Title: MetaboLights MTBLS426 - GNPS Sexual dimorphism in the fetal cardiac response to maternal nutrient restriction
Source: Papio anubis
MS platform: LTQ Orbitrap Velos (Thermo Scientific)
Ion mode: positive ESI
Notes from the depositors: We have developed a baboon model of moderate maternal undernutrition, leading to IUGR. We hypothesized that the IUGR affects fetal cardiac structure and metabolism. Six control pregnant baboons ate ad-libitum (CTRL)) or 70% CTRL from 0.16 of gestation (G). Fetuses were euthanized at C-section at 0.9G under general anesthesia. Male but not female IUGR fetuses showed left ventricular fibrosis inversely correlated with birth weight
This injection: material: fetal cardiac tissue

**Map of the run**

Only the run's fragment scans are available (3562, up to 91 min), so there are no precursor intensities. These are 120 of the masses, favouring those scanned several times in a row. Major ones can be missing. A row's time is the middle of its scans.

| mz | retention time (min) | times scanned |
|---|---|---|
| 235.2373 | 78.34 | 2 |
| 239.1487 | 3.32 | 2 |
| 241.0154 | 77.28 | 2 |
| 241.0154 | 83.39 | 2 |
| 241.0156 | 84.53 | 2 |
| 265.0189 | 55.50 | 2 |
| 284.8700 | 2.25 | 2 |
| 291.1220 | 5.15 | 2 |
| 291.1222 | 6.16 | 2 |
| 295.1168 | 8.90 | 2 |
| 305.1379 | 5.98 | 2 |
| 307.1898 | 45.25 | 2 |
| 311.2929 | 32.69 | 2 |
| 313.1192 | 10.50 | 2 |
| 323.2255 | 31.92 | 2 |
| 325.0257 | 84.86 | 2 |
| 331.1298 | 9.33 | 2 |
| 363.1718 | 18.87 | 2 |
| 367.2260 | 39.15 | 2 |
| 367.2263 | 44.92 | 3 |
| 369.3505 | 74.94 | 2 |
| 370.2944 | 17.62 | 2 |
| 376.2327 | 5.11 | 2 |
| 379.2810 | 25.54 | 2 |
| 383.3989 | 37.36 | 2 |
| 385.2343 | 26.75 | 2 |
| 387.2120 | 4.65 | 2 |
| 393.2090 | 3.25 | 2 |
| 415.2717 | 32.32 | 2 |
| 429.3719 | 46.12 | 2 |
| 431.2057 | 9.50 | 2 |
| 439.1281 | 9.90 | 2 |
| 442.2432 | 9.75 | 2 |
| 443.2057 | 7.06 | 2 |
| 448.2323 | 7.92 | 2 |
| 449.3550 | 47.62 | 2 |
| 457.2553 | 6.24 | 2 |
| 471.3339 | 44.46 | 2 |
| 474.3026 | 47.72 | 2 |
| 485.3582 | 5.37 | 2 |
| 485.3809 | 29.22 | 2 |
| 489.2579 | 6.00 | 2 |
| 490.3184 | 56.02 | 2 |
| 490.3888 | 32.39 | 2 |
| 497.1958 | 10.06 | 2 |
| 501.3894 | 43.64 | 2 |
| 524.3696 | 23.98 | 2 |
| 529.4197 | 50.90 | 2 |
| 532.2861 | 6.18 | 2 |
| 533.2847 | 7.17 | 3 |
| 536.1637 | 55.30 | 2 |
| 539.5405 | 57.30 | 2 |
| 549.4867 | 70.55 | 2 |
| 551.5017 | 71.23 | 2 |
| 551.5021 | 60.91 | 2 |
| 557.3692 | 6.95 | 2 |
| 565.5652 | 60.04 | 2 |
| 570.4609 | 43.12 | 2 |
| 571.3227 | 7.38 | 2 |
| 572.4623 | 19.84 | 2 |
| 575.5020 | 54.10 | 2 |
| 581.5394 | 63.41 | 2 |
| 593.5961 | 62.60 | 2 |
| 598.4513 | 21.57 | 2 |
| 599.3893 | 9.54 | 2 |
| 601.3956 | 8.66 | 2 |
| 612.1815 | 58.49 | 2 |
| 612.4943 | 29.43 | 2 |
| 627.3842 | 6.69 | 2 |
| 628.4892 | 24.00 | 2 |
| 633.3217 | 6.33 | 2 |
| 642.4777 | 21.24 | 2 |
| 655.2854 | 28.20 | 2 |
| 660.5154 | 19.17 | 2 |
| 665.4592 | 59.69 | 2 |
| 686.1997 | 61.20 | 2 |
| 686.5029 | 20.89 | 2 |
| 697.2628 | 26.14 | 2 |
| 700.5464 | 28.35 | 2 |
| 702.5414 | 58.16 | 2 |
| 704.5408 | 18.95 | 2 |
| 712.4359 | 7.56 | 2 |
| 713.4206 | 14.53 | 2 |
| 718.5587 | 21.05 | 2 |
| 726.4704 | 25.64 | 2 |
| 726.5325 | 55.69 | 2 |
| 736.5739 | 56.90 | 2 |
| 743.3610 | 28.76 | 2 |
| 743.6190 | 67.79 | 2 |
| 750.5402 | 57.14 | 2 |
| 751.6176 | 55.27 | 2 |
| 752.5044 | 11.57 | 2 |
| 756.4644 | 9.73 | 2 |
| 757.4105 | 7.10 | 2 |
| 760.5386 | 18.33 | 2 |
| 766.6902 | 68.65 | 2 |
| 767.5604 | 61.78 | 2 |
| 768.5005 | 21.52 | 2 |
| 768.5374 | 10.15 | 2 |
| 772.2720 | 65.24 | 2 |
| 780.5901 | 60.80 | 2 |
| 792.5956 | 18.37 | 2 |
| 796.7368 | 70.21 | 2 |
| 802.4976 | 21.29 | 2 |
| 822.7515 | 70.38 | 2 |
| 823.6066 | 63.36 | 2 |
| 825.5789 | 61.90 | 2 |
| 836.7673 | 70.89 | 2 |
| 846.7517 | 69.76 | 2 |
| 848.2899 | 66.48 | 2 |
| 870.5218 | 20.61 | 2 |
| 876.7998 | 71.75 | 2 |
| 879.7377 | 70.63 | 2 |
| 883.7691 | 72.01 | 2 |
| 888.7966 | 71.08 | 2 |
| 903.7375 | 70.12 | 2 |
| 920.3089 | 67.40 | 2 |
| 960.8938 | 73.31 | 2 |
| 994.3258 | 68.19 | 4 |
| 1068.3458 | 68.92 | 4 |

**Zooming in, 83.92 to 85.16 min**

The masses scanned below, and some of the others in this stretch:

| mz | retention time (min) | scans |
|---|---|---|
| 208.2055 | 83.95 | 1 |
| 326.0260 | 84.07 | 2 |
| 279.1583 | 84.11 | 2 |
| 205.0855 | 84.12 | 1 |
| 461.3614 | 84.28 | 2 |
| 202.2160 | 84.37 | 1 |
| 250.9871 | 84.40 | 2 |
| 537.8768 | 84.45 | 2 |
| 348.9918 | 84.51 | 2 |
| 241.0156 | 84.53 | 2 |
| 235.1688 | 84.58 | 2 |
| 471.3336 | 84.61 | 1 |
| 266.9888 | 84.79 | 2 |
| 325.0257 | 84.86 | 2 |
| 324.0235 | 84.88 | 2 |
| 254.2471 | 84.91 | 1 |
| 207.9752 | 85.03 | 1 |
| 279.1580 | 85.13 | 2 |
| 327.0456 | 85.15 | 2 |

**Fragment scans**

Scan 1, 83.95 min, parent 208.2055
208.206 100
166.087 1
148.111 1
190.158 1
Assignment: Ion formula probably C14H26N+.

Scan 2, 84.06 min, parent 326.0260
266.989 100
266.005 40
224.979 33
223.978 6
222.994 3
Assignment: Losses from the precursor: C2H4O2 to 266.005. Candidate ion formulas, none certain: C14H7F3NO5+ 0.33.

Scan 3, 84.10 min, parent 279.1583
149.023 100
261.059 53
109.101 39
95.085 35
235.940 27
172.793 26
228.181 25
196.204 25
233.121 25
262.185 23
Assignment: Likely formula C16H22O4 ([M+H]+, ion C16H23O4+).

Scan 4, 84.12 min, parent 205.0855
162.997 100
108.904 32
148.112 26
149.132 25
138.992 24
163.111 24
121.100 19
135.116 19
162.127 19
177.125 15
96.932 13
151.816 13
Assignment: Not annotated.

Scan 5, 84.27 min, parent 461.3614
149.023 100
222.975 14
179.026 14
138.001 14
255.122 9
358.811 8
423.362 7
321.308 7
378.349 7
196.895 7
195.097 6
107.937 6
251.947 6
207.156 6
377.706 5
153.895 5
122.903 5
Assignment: Ion formula probably C29H49O4+. This ion alone may not settle the call. Confidence 0.57.
Peak assignments:
  149.023: C8H5O3+

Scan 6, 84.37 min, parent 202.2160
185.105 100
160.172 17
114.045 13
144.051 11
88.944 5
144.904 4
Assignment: Ion formula probably C12H28NO+. Much of the strong signal is not assigned to this ion.

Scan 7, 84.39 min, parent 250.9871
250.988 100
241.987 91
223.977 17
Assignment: Reads as inorganic or metal-containing ion. This scan alone may not settle the call. Confidence 0.78.

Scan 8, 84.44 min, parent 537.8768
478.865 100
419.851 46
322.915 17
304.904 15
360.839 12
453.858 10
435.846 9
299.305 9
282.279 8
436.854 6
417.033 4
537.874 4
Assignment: Reads as inorganic or metal-containing ion. Confidence 0.80.

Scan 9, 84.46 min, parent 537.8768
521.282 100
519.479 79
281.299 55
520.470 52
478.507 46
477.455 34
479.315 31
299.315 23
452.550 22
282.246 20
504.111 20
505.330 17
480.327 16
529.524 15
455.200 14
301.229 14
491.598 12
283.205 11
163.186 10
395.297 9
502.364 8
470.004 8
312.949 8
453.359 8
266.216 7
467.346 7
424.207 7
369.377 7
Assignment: Reads as inorganic or metal-containing ion. This scan alone may not settle the call. Confidence 0.78.

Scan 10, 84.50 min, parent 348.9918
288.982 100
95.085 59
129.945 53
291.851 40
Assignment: Reads as inorganic or metal-containing ion. Confidence 0.65.

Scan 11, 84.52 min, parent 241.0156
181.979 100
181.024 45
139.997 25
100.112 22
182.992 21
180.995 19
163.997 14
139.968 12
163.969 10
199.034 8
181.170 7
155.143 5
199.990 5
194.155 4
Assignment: Reads as calcium adduct ion (CaC4H13N2O5S+). Confidence 0.69.

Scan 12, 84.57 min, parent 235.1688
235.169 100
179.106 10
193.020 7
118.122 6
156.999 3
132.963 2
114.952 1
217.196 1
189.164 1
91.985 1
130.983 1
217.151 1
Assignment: Ion formula probably C15H23O2+. This scan alone may not settle the call.

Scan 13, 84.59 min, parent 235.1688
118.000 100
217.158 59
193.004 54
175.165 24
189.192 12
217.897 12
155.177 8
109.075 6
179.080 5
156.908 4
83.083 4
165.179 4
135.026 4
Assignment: Ion formula probably C15H23O2+. Much of the strong signal is not assigned to this ion.

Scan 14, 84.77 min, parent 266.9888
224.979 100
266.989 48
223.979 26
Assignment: Reads as inorganic or metal-containing ion. Confidence 0.80.

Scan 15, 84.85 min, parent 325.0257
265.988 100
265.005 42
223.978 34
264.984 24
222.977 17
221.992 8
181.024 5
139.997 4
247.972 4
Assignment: Reads as metal adduct ion. Confidence 0.52.

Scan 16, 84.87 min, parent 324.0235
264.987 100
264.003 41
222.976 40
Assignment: Losses from the precursor: C2H4O2 to 264.003. Candidate ion formulas, none certain: C6H16NO10P2+ 0.09.

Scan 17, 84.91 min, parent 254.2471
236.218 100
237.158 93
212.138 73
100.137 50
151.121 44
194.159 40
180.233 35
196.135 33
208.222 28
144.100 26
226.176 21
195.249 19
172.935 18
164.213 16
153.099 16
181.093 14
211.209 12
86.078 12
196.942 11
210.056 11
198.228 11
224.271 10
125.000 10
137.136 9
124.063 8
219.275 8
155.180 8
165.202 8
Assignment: Ion formula probably C16H32NO+. Much of the strong signal is not assigned to this ion.

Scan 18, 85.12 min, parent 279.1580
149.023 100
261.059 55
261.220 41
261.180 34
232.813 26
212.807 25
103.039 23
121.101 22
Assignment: Likely formula C16H22O4 ([M+H]+, ion C16H23O4+).

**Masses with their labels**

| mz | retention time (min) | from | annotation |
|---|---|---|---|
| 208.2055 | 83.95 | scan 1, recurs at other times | tentatively C14H26N+ (perhaps background, or a peak's tail) |
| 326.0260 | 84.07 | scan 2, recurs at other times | no label (perhaps background, or a peak's tail) |
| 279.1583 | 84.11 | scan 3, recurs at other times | probably C16H22O4 [M+H]+ (perhaps background, or a peak's tail) |
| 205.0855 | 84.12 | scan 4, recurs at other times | no label (perhaps background, or a peak's tail) |
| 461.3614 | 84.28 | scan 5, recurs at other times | tentatively C29H49O4+ (perhaps background, or a peak's tail) |
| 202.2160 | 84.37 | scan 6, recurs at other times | tentatively C12H28NO+ (the spectrum may be mixed) (perhaps background, or a peak's tail) |
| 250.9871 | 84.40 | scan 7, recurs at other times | probably an inorganic or metal-containing ion (perhaps background, or a peak's tail) |
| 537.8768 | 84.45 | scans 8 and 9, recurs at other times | probably an inorganic or metal-containing ion (perhaps background, or a peak's tail) |
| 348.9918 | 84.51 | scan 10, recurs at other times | probably an inorganic or metal-containing ion (perhaps background, or a peak's tail) |
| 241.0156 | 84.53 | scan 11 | probably a calcium adduct ion |
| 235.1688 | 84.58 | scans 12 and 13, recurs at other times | tentatively C15H23O2+ (perhaps background, or a peak's tail) |
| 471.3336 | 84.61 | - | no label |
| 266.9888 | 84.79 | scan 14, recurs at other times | probably an inorganic or metal-containing ion (perhaps background, or a peak's tail) |
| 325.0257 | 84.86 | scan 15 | probably a metal adduct ion |
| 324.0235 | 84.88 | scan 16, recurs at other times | no label (perhaps background, or a peak's tail) |
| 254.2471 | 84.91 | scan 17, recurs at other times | tentatively C16H32NO+ (the spectrum may be mixed) (perhaps background, or a peak's tail) |
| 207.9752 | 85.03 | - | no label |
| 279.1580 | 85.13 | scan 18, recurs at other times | probably C16H22O4 [M+H]+ (perhaps background, or a peak's tail) |
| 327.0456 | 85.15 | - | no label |